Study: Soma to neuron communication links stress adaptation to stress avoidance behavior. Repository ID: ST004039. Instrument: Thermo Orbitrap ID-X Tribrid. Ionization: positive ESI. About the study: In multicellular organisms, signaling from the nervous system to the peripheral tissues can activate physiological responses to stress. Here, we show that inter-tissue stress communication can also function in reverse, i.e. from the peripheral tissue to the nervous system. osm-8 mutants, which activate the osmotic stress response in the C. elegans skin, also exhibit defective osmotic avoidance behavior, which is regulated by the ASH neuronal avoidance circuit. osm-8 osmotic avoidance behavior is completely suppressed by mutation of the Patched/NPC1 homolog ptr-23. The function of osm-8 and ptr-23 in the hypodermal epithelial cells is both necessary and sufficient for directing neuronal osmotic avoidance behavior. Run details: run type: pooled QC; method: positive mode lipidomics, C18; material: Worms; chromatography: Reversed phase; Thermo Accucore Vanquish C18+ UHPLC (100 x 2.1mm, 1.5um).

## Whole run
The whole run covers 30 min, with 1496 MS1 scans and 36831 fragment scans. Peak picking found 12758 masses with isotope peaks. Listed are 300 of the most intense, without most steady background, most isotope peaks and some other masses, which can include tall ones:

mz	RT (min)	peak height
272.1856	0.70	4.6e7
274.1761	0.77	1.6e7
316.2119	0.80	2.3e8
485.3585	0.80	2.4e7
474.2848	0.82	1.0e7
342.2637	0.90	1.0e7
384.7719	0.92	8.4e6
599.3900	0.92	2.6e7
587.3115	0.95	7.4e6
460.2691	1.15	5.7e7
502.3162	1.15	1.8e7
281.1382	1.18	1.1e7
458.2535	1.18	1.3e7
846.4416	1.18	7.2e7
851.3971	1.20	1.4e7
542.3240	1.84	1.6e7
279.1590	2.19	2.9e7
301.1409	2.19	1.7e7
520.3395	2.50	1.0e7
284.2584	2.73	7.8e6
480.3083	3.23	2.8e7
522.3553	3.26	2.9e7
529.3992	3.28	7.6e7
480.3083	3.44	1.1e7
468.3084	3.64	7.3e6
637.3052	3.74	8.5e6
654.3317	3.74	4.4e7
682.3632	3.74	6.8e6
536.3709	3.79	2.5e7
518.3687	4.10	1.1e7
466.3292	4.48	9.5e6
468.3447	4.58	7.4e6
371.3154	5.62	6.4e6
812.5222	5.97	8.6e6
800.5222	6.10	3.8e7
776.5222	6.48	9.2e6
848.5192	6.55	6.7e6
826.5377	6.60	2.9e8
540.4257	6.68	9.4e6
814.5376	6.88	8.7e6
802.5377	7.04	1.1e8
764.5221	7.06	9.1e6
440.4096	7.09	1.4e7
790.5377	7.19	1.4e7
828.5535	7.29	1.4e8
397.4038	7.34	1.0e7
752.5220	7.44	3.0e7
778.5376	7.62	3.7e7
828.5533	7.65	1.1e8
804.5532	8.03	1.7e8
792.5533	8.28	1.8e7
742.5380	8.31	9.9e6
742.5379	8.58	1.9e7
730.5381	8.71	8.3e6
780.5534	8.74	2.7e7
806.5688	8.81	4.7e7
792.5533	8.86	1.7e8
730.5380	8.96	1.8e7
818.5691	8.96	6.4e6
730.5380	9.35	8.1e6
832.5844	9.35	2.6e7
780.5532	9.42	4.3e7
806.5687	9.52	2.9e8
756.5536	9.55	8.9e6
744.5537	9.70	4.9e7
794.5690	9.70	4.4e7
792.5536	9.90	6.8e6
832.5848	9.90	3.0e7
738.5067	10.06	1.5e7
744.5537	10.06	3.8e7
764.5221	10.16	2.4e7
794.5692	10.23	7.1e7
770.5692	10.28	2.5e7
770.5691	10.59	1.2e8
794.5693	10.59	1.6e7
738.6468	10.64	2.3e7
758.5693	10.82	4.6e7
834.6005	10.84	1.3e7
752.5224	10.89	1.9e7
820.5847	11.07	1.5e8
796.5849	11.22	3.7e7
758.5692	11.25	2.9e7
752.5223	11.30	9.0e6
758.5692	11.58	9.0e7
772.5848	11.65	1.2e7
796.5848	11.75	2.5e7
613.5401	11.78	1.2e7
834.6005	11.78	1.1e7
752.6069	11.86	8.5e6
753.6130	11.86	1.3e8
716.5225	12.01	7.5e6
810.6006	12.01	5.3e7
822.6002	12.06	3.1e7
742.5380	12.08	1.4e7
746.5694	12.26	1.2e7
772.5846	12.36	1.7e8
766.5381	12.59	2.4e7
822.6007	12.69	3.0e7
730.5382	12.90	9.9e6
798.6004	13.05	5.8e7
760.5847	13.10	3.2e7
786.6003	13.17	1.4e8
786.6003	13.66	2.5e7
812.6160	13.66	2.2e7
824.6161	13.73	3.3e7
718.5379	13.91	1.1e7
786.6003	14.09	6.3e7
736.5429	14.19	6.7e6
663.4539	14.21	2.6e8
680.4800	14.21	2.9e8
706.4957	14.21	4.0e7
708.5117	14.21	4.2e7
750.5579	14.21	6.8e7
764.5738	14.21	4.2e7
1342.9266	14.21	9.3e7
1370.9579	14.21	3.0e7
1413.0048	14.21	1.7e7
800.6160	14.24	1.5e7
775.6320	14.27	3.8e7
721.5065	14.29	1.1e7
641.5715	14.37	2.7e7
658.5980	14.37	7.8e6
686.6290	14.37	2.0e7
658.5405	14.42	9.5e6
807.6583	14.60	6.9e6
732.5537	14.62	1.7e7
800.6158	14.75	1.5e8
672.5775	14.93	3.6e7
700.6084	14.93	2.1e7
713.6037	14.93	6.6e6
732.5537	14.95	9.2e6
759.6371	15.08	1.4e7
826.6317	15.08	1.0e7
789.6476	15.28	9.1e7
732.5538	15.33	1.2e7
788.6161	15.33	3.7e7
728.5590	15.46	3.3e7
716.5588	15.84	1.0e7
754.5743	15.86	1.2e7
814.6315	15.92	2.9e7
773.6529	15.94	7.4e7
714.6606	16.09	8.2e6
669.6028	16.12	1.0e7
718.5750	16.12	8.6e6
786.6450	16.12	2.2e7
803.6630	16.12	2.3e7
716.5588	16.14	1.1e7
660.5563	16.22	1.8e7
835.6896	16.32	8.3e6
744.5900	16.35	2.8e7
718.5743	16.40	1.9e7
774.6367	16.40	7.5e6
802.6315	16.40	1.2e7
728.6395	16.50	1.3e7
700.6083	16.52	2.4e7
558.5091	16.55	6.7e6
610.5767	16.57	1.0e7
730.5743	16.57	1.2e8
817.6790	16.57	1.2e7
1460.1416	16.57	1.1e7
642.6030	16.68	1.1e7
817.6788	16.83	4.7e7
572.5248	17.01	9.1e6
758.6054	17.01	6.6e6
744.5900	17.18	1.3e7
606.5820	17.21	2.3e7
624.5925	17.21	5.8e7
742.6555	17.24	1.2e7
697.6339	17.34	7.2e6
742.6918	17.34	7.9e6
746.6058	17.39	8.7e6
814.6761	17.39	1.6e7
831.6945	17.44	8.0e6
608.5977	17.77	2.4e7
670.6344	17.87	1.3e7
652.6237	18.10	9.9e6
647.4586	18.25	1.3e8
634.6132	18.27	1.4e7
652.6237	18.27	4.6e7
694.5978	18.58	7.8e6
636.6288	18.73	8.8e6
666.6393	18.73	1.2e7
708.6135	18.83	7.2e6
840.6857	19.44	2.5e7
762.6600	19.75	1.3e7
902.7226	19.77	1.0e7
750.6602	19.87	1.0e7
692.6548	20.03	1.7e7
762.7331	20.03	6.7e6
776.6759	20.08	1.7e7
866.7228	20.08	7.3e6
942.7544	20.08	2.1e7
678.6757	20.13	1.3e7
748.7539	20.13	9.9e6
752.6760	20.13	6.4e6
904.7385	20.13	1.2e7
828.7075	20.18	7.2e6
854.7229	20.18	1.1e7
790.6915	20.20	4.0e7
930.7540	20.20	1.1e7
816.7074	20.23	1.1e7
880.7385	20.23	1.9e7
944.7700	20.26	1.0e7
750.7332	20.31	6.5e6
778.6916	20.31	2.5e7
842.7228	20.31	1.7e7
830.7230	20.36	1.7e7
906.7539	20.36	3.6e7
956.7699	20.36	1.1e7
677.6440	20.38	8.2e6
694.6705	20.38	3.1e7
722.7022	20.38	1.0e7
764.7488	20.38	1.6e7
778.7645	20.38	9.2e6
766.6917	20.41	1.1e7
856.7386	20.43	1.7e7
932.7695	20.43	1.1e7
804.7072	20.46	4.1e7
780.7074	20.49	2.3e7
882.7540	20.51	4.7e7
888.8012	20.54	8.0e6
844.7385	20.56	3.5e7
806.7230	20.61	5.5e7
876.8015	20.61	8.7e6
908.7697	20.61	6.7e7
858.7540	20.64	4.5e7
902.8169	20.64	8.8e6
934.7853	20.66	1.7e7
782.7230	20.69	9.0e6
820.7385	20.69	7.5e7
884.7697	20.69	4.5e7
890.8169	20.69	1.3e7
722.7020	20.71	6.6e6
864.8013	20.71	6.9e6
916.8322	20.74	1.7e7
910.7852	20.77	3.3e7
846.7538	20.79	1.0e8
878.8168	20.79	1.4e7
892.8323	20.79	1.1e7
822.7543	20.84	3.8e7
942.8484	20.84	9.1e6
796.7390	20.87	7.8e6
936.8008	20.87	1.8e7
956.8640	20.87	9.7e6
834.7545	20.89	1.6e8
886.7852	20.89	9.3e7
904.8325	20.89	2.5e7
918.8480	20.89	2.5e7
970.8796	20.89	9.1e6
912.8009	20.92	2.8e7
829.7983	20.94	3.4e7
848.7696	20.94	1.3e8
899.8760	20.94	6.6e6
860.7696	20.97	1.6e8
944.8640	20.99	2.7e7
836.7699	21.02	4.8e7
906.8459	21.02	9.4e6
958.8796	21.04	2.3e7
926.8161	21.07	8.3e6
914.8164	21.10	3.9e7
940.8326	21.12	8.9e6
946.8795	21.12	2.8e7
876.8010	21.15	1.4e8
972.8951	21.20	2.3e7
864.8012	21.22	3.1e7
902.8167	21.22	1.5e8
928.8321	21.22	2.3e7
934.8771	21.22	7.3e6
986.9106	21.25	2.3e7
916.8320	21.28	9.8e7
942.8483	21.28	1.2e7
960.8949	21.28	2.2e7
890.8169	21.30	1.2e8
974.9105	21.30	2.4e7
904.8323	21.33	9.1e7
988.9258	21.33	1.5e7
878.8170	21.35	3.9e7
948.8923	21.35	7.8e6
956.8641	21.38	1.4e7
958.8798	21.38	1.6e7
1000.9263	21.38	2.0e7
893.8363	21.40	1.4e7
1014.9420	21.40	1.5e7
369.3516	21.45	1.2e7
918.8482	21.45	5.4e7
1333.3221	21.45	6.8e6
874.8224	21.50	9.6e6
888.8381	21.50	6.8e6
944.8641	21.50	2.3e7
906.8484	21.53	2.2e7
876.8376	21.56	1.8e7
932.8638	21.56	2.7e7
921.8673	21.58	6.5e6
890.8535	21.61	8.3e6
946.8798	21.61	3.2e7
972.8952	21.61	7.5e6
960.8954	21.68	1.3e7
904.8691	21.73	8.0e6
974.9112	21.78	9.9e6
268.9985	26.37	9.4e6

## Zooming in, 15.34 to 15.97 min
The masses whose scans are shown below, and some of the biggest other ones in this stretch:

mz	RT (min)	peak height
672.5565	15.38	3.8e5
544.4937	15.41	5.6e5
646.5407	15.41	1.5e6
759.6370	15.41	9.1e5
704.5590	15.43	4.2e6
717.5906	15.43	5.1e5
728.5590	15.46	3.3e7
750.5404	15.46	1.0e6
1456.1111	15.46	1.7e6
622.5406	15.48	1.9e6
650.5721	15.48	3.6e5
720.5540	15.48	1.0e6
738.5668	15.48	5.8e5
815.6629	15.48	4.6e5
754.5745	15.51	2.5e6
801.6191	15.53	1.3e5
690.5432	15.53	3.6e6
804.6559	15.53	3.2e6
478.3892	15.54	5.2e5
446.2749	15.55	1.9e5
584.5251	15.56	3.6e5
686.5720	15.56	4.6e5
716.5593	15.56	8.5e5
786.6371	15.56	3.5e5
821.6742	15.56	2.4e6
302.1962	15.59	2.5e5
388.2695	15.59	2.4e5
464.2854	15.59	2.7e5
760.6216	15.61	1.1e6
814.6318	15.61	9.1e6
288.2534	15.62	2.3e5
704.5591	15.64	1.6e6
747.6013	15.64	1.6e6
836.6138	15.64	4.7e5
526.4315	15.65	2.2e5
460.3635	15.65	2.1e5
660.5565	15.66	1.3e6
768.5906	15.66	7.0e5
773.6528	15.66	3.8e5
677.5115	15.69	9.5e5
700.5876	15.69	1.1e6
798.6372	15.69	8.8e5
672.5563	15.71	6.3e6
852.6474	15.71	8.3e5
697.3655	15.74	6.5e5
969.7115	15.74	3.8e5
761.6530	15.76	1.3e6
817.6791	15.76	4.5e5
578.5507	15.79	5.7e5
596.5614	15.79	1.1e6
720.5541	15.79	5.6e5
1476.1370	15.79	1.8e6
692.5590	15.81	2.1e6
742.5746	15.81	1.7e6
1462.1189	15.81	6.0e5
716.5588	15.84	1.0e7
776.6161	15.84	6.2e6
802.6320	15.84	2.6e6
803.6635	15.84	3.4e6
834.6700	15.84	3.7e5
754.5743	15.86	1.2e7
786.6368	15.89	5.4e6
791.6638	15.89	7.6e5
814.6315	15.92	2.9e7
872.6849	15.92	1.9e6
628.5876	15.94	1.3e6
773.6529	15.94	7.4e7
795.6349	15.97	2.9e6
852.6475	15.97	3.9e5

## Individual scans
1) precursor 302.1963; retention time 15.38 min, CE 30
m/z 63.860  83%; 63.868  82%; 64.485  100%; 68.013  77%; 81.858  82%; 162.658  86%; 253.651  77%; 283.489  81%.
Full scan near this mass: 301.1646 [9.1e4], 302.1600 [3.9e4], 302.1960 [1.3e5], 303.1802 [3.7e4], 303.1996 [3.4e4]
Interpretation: Ion formula probably C15H28NO5+. A better scan would help confirm this. Much of the strong signal is not assigned to this ion.

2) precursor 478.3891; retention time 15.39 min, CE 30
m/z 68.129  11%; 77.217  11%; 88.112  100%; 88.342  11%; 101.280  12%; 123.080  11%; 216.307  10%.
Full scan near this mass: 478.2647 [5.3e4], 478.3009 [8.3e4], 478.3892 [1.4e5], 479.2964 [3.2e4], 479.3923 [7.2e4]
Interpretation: Ion formula C29H52NO4+; adduct and structure open. A better scan would help confirm this. The spectrum may be mixed.
Peaks:
- 123.080: C8H11O+
- 88.112: C5H14N+

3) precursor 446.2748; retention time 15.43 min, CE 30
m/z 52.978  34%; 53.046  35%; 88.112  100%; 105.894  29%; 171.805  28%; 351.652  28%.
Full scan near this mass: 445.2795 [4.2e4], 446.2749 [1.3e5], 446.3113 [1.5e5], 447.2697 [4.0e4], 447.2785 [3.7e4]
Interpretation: Ion formula probably C22H40NO8+. A better scan would help confirm this. The spectrum may be mixed.

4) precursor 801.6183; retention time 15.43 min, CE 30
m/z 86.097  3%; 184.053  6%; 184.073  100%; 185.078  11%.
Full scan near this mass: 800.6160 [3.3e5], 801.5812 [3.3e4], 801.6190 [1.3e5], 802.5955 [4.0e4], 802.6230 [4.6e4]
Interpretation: [M+H]+ of C45H86NO8P; a weak lead is CCCCCC=CCC=CCCCCCCCC(=O)OC(COC(=O)CCCCCCCCCCCCCCCCCCC)COP(=O)(O)OCCN(C)C or something close to it. Likely class: Glycerophospholipids. The selected precursor is its M+1 isotope peak.

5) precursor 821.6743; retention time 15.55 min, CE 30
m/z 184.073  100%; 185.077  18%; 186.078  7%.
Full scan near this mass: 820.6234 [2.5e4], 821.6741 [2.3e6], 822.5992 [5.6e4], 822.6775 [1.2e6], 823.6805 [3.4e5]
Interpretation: Ion formula C45H94N2O8P+; adduct and structure open.
Peaks:
- 184.073: C5H15NO4P+

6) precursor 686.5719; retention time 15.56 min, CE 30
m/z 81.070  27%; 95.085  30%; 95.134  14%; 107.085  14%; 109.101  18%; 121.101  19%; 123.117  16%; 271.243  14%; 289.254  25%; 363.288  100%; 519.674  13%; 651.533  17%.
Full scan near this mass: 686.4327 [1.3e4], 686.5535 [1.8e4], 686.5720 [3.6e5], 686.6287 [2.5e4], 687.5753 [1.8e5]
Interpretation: Level 3: DG 20:3_20:3 | C43H72O5 | [M+NH4]+.
Peaks:
- 651.533: C43H71O4+ loss of H2O + NH3
- 363.288: C23H39O3+
- 271.243: C20H31+
- 123.117: C9H15+
- 121.101: C9H13+
- 109.101: C8H13+
- 107.085: C8H11+
- 95.085: C7H11+
- 81.070: C6H9+

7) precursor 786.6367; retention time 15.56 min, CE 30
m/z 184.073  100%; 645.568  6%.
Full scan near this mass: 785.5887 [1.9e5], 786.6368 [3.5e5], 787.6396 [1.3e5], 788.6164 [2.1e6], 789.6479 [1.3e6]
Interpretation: Ion formula C45H89NO7P+; adduct and structure open. Likely class: Glycerophospholipids.
Peaks:
- 184.073: C5H15NO4P+

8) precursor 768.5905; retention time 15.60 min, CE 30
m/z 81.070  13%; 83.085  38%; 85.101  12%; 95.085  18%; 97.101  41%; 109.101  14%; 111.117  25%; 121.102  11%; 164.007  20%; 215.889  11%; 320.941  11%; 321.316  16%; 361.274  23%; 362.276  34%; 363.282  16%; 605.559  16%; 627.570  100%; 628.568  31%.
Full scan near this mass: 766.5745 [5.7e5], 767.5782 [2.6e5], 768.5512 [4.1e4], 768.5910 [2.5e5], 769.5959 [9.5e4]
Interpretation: Ion formula C44H83NO7P+; adduct and structure open.
Peaks:
- 627.570: C42H75O3+
- 121.102: C9H13+
- 111.117: C8H15+
- 109.101: C8H13+
- 97.101: C7H13+
- 95.085: C7H11+
- 85.101: C6H13+
- 83.085: C6H11+
- 81.070: C6H9+

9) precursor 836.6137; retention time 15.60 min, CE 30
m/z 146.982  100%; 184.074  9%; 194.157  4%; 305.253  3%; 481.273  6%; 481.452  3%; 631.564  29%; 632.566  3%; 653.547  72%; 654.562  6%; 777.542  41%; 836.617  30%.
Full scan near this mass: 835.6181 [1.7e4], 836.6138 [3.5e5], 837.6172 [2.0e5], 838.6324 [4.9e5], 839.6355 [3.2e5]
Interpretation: [M+Na]+ of PC 38:2, C46H88NO8P. This ion alone may not settle the call.
Peaks:
- 836.617: precursor
- 146.982: C2H5NaO4P+

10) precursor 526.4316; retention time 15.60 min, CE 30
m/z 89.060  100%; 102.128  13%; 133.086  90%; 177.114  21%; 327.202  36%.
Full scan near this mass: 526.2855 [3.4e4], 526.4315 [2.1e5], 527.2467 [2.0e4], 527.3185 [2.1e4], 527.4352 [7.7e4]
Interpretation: Ion formula C27H60NO8+; adduct and structure open.

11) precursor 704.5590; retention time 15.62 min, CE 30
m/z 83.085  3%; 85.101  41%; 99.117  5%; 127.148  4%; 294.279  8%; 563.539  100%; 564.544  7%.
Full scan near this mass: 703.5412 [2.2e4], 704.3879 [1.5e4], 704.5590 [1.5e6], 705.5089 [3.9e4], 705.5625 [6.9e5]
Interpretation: Ion formula C39H79NO7P+; adduct and structure open.
Peaks:
- 563.539: C37H71O3+
- 294.279: C19H36NO+
- 127.148: C9H19+
- 99.117: C7H15+
- 85.101: C6H13+

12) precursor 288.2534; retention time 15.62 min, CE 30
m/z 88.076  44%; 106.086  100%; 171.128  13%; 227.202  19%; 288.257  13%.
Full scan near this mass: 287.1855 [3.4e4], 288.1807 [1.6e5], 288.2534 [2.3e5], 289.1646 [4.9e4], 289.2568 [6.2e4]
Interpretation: Lauryl diethanolamide, CCCCCCCCCCCC(=O)N(CCO)CCO or a close isomer (C16H33NO3, [M+H]+).
Structure candidates for C16H33NO3 [M+H]+, most likely first:
- Lauryl diethanolamide, CCCCCCCCCCCC(=O)N(CCO)CCO: 0.16
- not listed: 0.84
Peaks:
- 106.086: C4H12NO2+
- 88.076: C4H10NO+

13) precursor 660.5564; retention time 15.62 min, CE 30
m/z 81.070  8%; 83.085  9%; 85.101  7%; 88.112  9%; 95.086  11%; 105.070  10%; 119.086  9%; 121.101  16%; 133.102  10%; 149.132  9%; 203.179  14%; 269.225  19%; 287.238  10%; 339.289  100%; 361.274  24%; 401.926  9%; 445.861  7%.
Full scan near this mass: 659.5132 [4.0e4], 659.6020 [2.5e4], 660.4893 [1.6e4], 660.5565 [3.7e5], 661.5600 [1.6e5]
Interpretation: Ion formula C41H74NO5+; adduct and structure open.
Peaks:
- 339.289: C21H39O3+
- 269.225: C20H29+
- 203.179: C15H23+
- 149.132: C11H17+
- 133.102: C10H13+
- 121.101: C9H13+
- 119.086: C9H11+
- 105.070: C8H9+
- 95.086: C7H11+
- 85.101: C6H13+
- 83.085: C6H11+
- 81.070: C6H9+

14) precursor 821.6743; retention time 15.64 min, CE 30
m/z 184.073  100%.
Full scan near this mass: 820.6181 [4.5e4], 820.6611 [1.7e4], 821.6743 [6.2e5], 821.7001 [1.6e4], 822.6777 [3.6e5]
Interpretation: Ion formula C45H94N2O8P+; adduct and structure open. Likely class: Glycerophospholipids.
Peaks:
- 184.073: C5H15NO4P+

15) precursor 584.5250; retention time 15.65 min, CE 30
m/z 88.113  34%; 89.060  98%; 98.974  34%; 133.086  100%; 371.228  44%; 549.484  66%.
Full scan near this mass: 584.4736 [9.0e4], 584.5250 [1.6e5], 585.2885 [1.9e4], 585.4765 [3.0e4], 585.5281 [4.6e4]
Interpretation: Ion formula C35H70NO5+; adduct and structure open. Likely class: Glycerolipids.

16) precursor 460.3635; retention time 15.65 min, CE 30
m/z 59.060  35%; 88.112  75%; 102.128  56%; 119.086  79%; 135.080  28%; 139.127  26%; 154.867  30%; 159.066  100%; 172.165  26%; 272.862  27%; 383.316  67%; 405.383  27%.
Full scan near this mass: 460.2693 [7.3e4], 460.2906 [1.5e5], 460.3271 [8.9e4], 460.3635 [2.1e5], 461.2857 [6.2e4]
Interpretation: Ion formula C25H50NO6+; adduct and structure open.
Peaks:
- 383.316: C23H43O4+ loss of C2H7NO2
- 159.066: C7H11O4+
- 135.080: C9H11O+
- 119.086: C9H11+

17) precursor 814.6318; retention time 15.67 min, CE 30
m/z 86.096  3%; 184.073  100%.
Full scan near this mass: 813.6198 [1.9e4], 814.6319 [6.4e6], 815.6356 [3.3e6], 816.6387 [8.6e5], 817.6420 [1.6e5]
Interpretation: Likely formula C46H88NO8P ([M+H]+, ion C46H89NO8P+).
Peaks:
- 184.073: C5H15NO4P+

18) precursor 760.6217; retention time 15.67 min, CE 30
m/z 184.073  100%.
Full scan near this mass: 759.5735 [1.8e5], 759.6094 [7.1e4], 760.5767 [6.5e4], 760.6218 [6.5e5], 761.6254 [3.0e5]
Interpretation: Level 3: PC O-35:1 | C43H86NO7P | [M+H]+. Sum composition; the individual chains are not resolved.
Peaks:
- 184.073: C5H15NO4P+

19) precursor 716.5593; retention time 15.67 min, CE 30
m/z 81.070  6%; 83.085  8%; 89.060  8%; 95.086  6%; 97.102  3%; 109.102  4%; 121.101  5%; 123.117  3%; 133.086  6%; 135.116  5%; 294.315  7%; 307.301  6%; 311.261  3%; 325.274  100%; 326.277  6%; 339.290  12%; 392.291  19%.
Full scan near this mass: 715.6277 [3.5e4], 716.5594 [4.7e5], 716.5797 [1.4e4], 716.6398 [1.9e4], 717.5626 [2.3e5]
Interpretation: Ion formula C40H79NO7P+; adduct and structure open.
Peaks:
- 392.291: C20H43NO4P+
- 325.274: C20H37O3+
- 294.315: C20H40N+
- 135.116: C10H15+
- 121.101: C9H13+
- 109.102: C8H13+
- 95.086: C7H11+
- 83.085: C6H11+
- 81.070: C6H9+

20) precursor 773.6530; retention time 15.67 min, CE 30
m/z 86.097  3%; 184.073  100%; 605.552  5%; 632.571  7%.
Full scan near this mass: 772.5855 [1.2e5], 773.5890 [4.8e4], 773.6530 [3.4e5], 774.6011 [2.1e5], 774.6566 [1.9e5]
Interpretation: [M+H]+ of SM 39:1;O2, C44H89N2O6P (rule-based lipid annotation).
Peaks:
- 184.073: C5H15NO4P+

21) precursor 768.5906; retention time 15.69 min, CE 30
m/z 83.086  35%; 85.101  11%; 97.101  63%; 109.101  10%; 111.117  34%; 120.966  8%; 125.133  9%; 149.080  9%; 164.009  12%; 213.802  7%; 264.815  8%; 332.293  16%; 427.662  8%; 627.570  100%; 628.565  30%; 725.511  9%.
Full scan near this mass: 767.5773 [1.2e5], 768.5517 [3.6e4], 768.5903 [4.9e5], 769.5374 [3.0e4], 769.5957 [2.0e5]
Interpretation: Ion formula C44H83NO7P+; adduct and structure open.
Peaks:
- 628.565: C41H74NO3+
- 627.570: C42H75O3+
- 332.293: C22H38NO+
- 149.080: C6H13O4+
- 125.133: C9H17+
- 111.117: C8H15+
- 109.101: C8H13+
- 97.101: C7H13+
- 85.101: C6H13+
- 83.086: C6H11+

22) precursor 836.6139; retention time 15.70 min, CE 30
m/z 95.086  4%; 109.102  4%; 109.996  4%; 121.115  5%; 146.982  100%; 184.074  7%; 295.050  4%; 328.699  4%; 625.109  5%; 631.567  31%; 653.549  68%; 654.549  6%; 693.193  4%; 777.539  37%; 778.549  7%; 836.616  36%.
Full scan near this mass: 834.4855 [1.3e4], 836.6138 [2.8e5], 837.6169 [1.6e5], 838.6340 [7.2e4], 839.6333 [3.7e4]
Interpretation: [M+Na]+ of PC 38:2, C46H88NO8P. This ion alone may not settle the call.
Peaks:
- 836.616: precursor
- 777.539: C43H79NaO8P+ loss of C3H9N
- 146.982: C2H5NaO4P+
- 109.102: C8H13+
- 95.086: C7H11+

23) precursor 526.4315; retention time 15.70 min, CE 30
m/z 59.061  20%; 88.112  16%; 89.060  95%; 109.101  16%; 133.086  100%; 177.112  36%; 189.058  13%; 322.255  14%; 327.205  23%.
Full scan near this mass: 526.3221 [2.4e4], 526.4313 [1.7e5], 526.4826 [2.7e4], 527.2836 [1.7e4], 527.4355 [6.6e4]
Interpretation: Likely formula C27H56O8 ([M+NH4]+, ion C27H60NO8+).
Structure candidates for C27H56O8 [M+NH4]+, most likely first:
- CCCCCCCCCCCCCOCCOCCOCCOCCOCCOCCOCCO: 0.19
- CCCCCCCCCCCC(C)OCCOCCOCCOCCOCCOCCOCCO (in silico): 0.10
- not listed: 0.71
Peaks:
- 109.101: C8H13+

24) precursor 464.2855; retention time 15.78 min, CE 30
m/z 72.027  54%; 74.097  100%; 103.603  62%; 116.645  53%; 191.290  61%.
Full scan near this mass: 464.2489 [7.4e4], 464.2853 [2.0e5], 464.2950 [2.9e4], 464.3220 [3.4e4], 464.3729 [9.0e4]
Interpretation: Ion formula probably C22H42NO9+. This ion alone may not settle the call. Much of the strong signal is not assigned to this ion. The spectrum may be mixed.

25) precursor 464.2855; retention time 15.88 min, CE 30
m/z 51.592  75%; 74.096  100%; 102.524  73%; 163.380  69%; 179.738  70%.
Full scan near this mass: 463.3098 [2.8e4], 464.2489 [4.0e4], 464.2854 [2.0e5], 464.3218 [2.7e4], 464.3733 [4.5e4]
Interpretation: Ion formula probably C22H42NO9+. This ion alone may not settle the call. Much of the strong signal is not assigned to this ion.

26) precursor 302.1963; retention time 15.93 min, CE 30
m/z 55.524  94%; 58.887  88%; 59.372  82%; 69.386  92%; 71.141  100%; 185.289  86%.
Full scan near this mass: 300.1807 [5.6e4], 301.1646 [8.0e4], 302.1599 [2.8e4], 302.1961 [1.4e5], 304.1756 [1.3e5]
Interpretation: Ion formula probably C15H28NO5+. A better scan would help confirm this. Much of the strong signal is not assigned to this ion.

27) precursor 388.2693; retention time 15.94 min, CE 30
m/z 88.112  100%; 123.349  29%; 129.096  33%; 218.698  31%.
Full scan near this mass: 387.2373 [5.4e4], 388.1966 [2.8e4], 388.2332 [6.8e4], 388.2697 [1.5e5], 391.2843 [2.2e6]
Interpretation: Ion formula probably C20H38NO6+. This ion alone may not settle the call.
Peaks:
- 88.112: C5H14N+

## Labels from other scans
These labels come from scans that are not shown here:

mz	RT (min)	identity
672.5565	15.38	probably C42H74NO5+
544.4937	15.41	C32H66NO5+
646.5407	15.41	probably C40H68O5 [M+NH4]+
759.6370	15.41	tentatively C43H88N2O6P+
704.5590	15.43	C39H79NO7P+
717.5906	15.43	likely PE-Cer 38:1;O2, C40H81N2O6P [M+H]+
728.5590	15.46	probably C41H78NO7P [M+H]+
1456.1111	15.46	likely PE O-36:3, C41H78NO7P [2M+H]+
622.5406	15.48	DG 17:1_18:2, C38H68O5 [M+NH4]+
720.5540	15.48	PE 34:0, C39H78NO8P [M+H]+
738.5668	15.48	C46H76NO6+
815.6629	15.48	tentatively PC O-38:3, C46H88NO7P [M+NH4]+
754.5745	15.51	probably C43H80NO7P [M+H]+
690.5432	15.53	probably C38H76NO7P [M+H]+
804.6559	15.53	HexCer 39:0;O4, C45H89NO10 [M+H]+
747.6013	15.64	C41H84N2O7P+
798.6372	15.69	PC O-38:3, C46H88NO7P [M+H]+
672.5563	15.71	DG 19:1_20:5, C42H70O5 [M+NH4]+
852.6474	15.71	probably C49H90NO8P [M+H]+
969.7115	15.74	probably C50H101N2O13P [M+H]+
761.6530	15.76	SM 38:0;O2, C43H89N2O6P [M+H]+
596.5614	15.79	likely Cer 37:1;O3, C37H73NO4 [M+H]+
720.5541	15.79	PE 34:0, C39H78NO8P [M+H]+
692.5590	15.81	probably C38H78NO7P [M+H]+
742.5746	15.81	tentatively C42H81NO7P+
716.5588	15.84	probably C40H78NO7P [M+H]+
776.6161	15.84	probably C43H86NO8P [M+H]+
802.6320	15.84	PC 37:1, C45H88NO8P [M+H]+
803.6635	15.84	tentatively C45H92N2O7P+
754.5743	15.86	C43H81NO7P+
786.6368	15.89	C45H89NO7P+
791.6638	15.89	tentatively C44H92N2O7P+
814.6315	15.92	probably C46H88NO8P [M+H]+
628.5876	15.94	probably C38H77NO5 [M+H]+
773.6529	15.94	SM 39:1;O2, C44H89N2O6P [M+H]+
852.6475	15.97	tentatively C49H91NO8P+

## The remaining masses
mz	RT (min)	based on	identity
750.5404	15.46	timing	probably [M+Na]+ of the molecule that gives 728.5590 (C41H78NO7P)
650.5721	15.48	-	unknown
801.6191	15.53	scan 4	perhaps an isotope peak of C45H87NO8P+
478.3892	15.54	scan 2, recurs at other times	probably C29H52NO4+ (the spectrum may be mixed) (perhaps background, or a peak's tail)
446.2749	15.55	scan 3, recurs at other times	tentatively C22H40NO8+ (the spectrum may be mixed) (perhaps background, or a peak's tail)
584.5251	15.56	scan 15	C35H70NO5+
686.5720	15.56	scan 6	DG 20:3_20:3, C43H72O5 [M+NH4]+
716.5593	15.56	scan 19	C40H79NO7P+
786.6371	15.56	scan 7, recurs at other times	C45H89NO7P+ (perhaps background, or a peak's tail)
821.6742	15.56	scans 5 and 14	C45H94N2O8P+
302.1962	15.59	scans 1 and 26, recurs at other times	tentatively C15H28NO5+ (the spectrum may be mixed) (perhaps background, or a peak's tail)
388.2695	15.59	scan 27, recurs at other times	tentatively C20H38NO6+ (perhaps background, or a peak's tail)
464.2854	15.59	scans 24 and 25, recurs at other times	tentatively C22H42NO9+ (the spectrum may be mixed) (perhaps background, or a peak's tail)
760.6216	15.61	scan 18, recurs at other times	PC O-35:1, C43H86NO7P [M+H]+ (perhaps background, or a peak's tail)
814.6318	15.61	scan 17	probably C46H88NO8P [M+H]+
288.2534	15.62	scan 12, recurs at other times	Lauryl diethanolamide or an isomer, C16H33NO3 [M+H]+, usually a lab contaminant (perhaps background, or a peak's tail)
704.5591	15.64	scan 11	C39H79NO7P+
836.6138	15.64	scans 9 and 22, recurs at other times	likely PC 38:2, C46H88NO8P [M+Na]+ (perhaps background, or a peak's tail)
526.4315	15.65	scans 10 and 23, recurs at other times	probably C27H56O8 [M+NH4]+ (perhaps background, or a peak's tail)
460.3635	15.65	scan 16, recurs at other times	C25H50NO6+ (perhaps background, or a peak's tail)
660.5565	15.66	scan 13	C41H74NO5+
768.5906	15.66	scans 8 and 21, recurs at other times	C44H83NO7P+ (perhaps background, or a peak's tail)
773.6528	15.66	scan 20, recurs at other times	SM 39:1;O2, C44H89N2O6P [M+H]+ (perhaps background, or a peak's tail)
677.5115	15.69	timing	probably [M+Na]+ of the molecule that gives 672.5563 (DG 19:1_20:5)
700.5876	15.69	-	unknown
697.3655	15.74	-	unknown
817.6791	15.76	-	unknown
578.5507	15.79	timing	probably [M+H-H2O]+ of the molecule that gives 596.5614 (likely Cer 37:1;O3)
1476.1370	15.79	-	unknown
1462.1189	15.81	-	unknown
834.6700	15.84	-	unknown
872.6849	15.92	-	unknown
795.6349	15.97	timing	probably [M+Na]+ of the molecule that gives 773.6529 (SM 39:1;O2)

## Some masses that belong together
- At 15.46 min, 2 masses probably come from one molecule, C41H78NO7P: 728.5590 [M+H]+ and 750.5404 [M+Na]+.
- At 15.71 min, 2 masses probably come from one molecule, DG 19:1_20:5 (C42H70O5): 672.5563 [M+NH4]+ and 677.5115 [M+Na]+.
- At 15.79 min, 2 masses probably come from one molecule, likely Cer 37:1;O3 (C37H73NO4): 596.5614 [M+H]+ and 578.5507 [M+H-H2O]+.
- At 15.94 min, 2 masses probably come from one molecule, SM 39:1;O2 (C44H89N2O6P): 773.6529 [M+H]+ and 795.6349 [M+Na]+.